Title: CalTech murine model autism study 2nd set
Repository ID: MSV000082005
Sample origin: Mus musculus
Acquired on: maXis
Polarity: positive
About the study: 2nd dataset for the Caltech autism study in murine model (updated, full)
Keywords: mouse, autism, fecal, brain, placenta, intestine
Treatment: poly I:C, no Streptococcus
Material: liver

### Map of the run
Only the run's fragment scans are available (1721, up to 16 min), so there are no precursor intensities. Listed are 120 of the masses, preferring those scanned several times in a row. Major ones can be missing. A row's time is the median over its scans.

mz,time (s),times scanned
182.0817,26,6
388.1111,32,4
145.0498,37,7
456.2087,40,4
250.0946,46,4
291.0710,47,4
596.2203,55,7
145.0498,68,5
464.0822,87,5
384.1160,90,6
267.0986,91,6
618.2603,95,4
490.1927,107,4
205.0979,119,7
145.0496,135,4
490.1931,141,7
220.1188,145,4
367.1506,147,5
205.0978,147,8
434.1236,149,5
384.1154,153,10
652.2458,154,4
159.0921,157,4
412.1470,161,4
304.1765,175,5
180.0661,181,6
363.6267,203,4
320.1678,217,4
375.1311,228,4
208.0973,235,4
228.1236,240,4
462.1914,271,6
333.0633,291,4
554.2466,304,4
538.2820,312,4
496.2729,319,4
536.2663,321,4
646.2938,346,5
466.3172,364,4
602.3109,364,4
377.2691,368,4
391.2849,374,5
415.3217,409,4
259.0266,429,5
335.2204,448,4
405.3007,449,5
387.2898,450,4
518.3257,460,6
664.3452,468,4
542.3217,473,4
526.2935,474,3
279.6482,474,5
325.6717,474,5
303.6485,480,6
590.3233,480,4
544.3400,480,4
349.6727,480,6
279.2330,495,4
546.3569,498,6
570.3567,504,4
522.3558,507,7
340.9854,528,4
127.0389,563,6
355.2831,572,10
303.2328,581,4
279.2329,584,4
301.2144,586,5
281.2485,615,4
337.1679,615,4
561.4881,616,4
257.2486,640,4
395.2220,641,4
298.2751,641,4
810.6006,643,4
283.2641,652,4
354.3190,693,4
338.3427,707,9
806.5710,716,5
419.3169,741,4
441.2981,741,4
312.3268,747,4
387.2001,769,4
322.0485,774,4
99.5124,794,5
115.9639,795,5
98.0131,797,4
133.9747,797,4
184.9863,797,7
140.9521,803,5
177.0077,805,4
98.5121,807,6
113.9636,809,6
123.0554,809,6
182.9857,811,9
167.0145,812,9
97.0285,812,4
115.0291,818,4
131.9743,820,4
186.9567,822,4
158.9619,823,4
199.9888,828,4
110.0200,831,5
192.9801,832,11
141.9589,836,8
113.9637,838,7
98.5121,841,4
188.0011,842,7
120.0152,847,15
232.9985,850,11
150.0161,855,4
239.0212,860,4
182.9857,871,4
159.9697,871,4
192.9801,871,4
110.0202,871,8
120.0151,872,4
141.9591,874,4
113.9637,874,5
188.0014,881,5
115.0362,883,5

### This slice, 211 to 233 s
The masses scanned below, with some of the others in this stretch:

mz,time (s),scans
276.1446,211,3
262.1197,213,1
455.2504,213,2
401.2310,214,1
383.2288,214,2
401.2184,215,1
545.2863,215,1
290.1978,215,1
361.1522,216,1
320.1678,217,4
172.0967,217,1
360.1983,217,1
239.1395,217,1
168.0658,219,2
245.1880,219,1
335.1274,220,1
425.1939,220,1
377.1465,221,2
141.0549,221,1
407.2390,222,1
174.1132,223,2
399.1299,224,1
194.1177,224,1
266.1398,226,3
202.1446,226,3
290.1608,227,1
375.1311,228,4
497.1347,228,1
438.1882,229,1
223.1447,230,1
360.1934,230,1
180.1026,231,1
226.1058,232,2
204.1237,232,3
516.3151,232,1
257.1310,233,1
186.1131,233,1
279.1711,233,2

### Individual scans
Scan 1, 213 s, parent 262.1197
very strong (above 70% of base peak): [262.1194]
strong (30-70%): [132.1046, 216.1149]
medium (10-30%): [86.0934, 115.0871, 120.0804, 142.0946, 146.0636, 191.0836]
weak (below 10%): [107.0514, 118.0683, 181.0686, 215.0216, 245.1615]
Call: Precursor loses CH2O2 to 216.1149. Fragments with one fitting formula: 115.0871 C5H11N2O+. No formula scored well. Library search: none.

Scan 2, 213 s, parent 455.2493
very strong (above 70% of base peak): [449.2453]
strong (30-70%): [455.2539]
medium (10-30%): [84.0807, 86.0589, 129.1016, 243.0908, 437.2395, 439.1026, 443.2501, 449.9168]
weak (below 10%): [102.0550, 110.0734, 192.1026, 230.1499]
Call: Precursor loses H2O to 437.2395. Fragments with one fitting formula: 102.0550 C4H8NO2+, 86.0589 C4H8NO+, 84.0807 C5H10N+. Often a marker: 84.0807 (lysine or pipecolate immonium); isomers are possible. No formula scored well. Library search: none.

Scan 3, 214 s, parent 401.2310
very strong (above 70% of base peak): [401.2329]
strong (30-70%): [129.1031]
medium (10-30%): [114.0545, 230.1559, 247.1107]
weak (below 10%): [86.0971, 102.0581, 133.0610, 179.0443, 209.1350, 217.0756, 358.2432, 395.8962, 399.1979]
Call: Fragments with one fitting formula: 129.1031 C6H13N2O+, 86.0971 C5H12N+. Often a marker: 86.0971 (leucine or isoleucine immonium); isomers are possible. No formula scored well. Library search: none.

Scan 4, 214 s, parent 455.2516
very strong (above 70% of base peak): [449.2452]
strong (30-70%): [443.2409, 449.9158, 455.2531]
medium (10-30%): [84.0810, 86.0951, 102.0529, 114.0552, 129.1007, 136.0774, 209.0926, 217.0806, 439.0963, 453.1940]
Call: Fragments with one fitting formula: 114.0552 C5H8NO2+, 84.0810 C5H10N+. No formula scored well. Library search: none.

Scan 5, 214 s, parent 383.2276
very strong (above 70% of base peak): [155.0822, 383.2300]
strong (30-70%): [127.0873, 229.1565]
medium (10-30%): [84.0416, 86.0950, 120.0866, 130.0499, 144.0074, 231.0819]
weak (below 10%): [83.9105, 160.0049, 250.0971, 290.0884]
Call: Fragments with one fitting formula: 130.0499 C5H8NO3+. No formula scored well. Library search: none.

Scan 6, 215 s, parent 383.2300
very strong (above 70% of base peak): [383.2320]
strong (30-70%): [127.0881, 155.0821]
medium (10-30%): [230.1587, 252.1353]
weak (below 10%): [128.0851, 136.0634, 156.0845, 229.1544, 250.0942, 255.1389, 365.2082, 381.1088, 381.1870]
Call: Best ion formula, uncertain: C18H31N4O5+.
Chance of each structure for C18H30N4O5 [M+H]+: CC(C)CC(NC(=O)C1CCCN1C(=O)C1CCCN1C(=O)CN)C(=O)O (in silico), p=5%; CCC(C)C(NC(=O)C1CCCN1C(=O)CN)C(=O)N1CCCC1C(=O)O, p=5%; CCC(C)C(NC(=O)C1CCCN1C(=O)C1CCCN1C(=O)CN)C(=O)O (in silico), p=4%; something else, p=86%
Annotated peaks: 383.2320 C18H31N4O5+ precursor; 252.1353 C12H18N3O3+; 229.1544 C11H21N2O3+; 155.0821 C7H11N2O2+; 136.0634 C7H8N2O+•

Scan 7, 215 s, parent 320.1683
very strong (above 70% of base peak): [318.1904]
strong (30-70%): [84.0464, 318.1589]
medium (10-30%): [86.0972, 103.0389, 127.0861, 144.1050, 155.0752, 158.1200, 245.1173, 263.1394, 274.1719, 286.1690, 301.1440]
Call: Fragments with one fitting formula: 103.0389 C4H7O3+, 86.0972 C5H12N+. Often a marker: 86.0972 (leucine or isoleucine immonium); isomers are possible. No formula scored well. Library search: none.

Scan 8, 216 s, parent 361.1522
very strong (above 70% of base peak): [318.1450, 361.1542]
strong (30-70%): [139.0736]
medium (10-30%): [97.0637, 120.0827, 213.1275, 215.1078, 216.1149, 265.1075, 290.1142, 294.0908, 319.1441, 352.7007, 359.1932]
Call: Precursor loses HNCO to 318.1450. No formula scored well. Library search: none.

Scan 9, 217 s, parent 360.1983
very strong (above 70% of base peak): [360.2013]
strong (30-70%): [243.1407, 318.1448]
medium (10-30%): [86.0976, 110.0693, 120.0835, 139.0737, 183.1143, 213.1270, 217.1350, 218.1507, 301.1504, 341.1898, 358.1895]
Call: Fragments with one fitting formula: 86.0976 C5H12N+. Often a marker: 86.0976 (leucine or isoleucine immonium); isomers are possible. No formula scored well. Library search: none.

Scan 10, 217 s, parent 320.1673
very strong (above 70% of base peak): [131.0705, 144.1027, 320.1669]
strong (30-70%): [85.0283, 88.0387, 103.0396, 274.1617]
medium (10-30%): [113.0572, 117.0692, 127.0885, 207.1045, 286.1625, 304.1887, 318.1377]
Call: Precursor loses CH2O2 to 274.1617. Fragments with one fitting formula: 103.0396 C4H7O3+, 88.0387 C3H6NO2+, 85.0283 C4H5O2+. No formula scored well. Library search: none.

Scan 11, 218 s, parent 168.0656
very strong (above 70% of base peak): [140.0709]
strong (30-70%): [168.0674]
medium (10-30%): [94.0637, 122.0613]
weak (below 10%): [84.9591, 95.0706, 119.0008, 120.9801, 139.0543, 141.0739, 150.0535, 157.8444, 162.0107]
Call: C8H10NO3+; most likely C8H9NO3 as [M+H]+. No structure assigned. A better scan would help confirm this.
Annotated peaks: 168.0674 C8H10NO3+ precursor; 140.0709 C7H10NO2+ (CO lost); 122.0613 C7H8NO+ (CH2O2 lost)

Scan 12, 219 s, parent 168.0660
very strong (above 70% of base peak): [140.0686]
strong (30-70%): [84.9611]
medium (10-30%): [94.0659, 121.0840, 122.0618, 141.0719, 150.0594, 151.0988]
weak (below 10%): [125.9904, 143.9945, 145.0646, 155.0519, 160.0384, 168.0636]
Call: C8H10NO3+; most likely C8H9NO3 as [M+H]+. No structure assigned.

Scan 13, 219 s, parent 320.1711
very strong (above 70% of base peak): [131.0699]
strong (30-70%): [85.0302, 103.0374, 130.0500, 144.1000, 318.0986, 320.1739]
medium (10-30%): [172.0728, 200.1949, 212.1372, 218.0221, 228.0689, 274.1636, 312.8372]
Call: Best ion formula, uncertain: C14H26NO7+. Much of the strong signal is not assigned to this ion.

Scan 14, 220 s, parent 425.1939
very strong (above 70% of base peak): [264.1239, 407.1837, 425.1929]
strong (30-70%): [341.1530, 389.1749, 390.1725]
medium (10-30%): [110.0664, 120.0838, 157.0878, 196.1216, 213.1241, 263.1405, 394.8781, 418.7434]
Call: Precursor loses H2O to 407.1837, 2 H2O to 389.1749, C6H10O5 to 263.1405. No formula scored well. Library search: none.

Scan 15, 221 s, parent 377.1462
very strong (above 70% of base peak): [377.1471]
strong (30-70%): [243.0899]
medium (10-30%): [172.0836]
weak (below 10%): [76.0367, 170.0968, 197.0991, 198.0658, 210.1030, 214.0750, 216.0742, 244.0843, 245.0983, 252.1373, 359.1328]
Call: Tentatively Riboflavin, Cc1cc2nc3c(=O)[nH]c(=O)nc-3n(CC(O)C(O)C(O)CO)c2cc1C (C17H20N4O6, [M+H]+). Likely class: Pteridines and derivatives.
Chance of each structure for C17H20N4O6 [M+H]+: Riboflavin, Cc1cc2nc3c(=O)[nH]c(=O)nc-3n(CC(O)C(O)C(O)CO)c2cc1C, p=61%; Cc1cc2nc(-c3nnco3)c(=O)n(CC(O)C(O)C(O)CO)c2cc1C, p=11%; Cc1cc2nc3[nH]c(=O)n(CC(O)C(O)C(O)CO)c(=O)c3nc2cc1C, p=7%; Cc1cccc2c1nc1c(=O)n(C)c(=O)nc-1n2CC(O)C(O)C(O)CO, p=6%; something else, p=15%
Annotated peaks: 377.1471 C17H21N4O6+ precursor; 359.1328 C17H19N4O5+ (H2O lost); 216.0742 C8H12N2O5+•; 210.1030 C13H12N3+; 198.0658 C11H8N3O+; 170.0968 C12H12N+

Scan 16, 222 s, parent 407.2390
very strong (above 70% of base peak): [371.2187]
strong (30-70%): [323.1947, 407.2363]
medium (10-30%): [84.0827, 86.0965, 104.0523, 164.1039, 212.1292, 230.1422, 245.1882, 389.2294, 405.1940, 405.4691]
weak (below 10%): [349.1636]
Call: Precursor loses H2O to 389.2294, 2 H2O to 371.2187, C6H10O5 to 245.1882. Fragments with one fitting formula: 86.0965 C5H12N+. Formula candidates: C18H35N2O8+ 0.46. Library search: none.

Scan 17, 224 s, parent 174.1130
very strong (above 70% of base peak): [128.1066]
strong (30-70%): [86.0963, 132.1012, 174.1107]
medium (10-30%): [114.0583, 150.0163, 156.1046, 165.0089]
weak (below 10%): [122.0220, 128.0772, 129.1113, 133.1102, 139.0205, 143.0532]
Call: C8H16NO3+; most likely C8H15NO3 as [M+H]+. No structure assigned. Likely class: Carboxylic acids and derivatives. A better scan would help confirm this.
Chance of each structure for C8H15NO3 [M+H]+: N-acetyl-l-leucine, CC(=O)NC(CC(C)C)C(=O)O, p=17%; N-Acetyl-allo-isoleucine, CCC(C)C(NC(C)=O)C(=O)O, p=11%; N-acetyl-d-norleucine, CCCCC(NC(C)=O)C(=O)O, p=9%; something else, p=63%
Annotated peaks: 132.1012 C6H14NO2+ (C2H2O lost); 128.1066 C7H14NO+ (CH2O2 lost); 86.0963 C5H12N+ (C3H4O3 lost)

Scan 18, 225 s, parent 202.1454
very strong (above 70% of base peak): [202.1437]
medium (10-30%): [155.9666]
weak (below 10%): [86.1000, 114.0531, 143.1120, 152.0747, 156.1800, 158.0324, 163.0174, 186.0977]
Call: Best ion formula, uncertain: C10H20NO3+. A better scan would help confirm this.

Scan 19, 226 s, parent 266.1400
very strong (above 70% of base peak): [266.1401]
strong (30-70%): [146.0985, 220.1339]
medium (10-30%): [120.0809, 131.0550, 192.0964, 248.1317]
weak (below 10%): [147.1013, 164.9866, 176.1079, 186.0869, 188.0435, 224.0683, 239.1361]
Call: Best ion formula, uncertain: C14H20NO4+.

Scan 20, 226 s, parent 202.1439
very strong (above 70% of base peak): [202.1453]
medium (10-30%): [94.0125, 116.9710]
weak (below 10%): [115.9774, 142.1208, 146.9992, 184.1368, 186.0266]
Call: Best ion formula, uncertain: C10H20NO3+.

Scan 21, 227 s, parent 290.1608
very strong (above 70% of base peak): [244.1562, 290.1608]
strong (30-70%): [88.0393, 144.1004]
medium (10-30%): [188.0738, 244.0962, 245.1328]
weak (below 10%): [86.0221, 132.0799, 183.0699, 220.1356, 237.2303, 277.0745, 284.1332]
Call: Precursor loses CH2O2 to 244.1562. Fragments with one fitting formula: 88.0393 C3H6NO2+. No formula scored well. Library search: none.

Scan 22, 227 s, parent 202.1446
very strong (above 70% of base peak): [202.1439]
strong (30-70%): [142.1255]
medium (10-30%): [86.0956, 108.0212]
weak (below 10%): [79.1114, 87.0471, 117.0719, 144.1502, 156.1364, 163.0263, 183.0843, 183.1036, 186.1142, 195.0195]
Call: C10H20NO3+; most likely C10H19NO3 as [M+H]+. No structure assigned.

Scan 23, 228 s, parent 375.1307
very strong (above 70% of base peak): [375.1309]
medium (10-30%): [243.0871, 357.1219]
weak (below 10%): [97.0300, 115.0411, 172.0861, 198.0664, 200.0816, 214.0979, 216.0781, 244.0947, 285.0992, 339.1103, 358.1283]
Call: C17H19N4O6+; most likely C17H18N4O6 as [M+H]+. No structure assigned. Likely class: Pteridines and derivatives.
Chance of each structure for C17H18N4O6 [M+H]+: Cc1cc2nc3c(=O)[nH]c(=O)nc-3n(CC(O)C(O)C(=O)CO)c2cc1C, p=27%; Cc1cc2nc3c(=O)[nH]c(=O)nc-3n(CC3OC(O)C(O)C3O)c2cc1C, p=6%; something else, p=67%
Annotated peaks: 375.1309 C17H19N4O6+ precursor; 357.1219 C17H17N4O5+ (H2O lost); 339.1103 C17H15N4O4+ (2 H2O lost); 285.0992 C14H13N4O3+ (C3H6O3 lost); 216.0781 C11H10N3O2+; 214.0979 C12H12N3O+; 200.0816 C11H10N3O+; 198.0664 C11H8N3O+; 172.0861 C10H10N3+

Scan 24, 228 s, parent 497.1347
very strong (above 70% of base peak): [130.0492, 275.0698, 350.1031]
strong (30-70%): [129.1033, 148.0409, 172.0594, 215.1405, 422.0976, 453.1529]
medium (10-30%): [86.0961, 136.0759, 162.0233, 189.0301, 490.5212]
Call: Fragments with one fitting formula: 129.1033 C6H13N2O+, 86.0961 C5H12N+. Often a marker: 86.0961 (leucine or isoleucine immonium); isomers are possible. No formula scored well. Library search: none.

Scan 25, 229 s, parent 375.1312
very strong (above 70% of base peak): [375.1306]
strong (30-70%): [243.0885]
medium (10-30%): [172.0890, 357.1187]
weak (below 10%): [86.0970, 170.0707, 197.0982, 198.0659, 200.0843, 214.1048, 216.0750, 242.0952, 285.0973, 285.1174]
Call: C17H19N4O6+; most likely C17H18N4O6 as [M+H]+. No structure assigned. Likely class: Pteridines and derivatives.
Chance of each structure for C17H18N4O6 [M+H]+: Vitamin B2 aldehyde, Cc1cc2nc3c(=O)[nH]c(=O)nc-3n(CC(O)C(O)C(O)C=O)c2cc1C, p=21%; Cc1cc2nc3c(=O)[nH]c(=O)nc-3n(CC3OC(O)C(O)C3O)c2cc1C, p=7%; Cc1cc2nc3c(=O)[nH]c(=O)nc-3n(CC(O)C(O)C(=O)CO)c2cc1C, p=3%; Cc1cc2nc3c(=O)[nH]c(=O)nc-3n(CC(=O)C(O)C(O)CO)c2cc1C (in silico), p=3%; something else, p=66%
Annotated peaks: 375.1306 C17H19N4O6+ precursor; 357.1187 C17H17N4O5+ (H2O lost); 285.0973 C14H13N4O3+ (C3H6O3 lost); 243.0885 C12H11N4O2+; 198.0659 C11H8N3O+; 172.0890 C12H12O+•; 170.0707 C10H8N3+; 86.0970 C5H12N+

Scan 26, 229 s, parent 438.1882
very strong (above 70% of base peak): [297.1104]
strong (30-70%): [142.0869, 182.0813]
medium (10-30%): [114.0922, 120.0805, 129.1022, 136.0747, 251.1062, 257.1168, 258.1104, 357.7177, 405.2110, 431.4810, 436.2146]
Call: Best ion formula, uncertain: C20H28N3O8+.
Annotated peaks: 257.1168 C16H17O3+; 251.1062 C17H15O2+; 182.0813 C9H12NO3+; 142.0869 C7H12NO2+; 136.0747 C8H10NO+; 129.1022 C6H13N2O+; 120.0805 C8H10N+; 114.0922 C6H12NO+

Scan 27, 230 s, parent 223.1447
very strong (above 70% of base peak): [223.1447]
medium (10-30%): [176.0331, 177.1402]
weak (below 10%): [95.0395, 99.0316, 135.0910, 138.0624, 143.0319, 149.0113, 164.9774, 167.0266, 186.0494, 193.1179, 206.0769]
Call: Best ion formula, uncertain: C12H19N2O2+.

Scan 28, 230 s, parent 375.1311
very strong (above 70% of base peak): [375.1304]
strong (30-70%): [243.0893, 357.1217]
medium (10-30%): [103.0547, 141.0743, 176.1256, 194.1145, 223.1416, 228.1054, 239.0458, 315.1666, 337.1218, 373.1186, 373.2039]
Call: Best ion formula, uncertain: C17H19N4O6+. A better scan would help confirm this.

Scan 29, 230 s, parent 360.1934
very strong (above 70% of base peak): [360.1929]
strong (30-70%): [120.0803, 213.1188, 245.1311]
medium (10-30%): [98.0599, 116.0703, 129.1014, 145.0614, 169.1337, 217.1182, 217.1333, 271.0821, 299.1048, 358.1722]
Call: Fragments with one fitting formula: 116.0703 C5H10NO2+. No formula scored well. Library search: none.

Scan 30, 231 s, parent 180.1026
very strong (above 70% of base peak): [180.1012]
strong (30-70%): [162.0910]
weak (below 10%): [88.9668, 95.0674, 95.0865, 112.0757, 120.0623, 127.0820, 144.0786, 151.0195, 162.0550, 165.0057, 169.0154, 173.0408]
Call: C10H14NO2+; most likely C10H13NO2 as [M+H]+. No structure assigned.

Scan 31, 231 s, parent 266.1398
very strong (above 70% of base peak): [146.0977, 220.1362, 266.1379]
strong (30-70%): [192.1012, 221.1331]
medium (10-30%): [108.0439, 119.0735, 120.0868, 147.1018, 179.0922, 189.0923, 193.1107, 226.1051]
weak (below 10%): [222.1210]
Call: Composition C14H20NO4+; not identified further. Likely class: Carboxylic acids and derivatives.
Annotated peaks: 266.1379 C14H20NO4+ precursor; 193.1107 C11H15NO2+•; 192.1012 C11H14NO2+ (C3H6O2 lost); 189.0923 C12H13O2+ (C2H7NO2 lost); 146.0977 C10H12N+; 119.0735 C8H9N+•; 108.0439 C6H6NO+

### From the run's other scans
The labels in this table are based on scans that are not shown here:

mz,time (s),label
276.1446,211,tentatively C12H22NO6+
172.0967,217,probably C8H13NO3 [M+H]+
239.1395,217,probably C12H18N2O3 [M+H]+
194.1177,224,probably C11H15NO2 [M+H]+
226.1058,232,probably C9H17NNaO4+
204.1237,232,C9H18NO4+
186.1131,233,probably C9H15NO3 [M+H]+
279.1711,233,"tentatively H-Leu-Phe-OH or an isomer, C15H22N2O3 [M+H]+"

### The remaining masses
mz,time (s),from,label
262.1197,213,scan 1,unknown
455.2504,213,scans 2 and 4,unknown
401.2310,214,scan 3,unknown
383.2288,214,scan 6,tentatively C18H31N4O5+
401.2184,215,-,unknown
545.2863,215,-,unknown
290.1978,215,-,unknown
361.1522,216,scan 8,unknown
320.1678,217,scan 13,tentatively C14H26NO7+ (the spectrum may be mixed)
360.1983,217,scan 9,unknown
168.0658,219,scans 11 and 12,probably C8H9NO3 [M+H]+
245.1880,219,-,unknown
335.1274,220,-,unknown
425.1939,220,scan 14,unknown
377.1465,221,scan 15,"tentatively Riboflavin, C17H20N4O6 [M+H]+"
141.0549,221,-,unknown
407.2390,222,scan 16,unknown
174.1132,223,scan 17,probably C8H15NO3 [M+H]+
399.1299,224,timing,probably [M+Na]+ of the molecule that gives 377.1465 (tentatively Riboflavin)
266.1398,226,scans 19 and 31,tentatively C14H20NO4+
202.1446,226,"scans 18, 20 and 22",probably C10H19NO3 [M+H]+
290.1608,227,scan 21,unknown
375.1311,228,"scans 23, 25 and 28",probably C17H18N4O6 [M+H]+
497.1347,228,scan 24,unknown
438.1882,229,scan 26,tentatively C20H28N3O8+
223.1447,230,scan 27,tentatively C12H19N2O2+
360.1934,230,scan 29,unknown
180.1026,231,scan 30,probably C10H13NO2 [M+H]+
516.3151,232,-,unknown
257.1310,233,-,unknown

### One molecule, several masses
- At 221 s, 2 masses probably come from one molecule, tentatively Riboflavin (C17H20N4O6): 377.1465 [M+H]+ and 399.1299 [M+Na]+.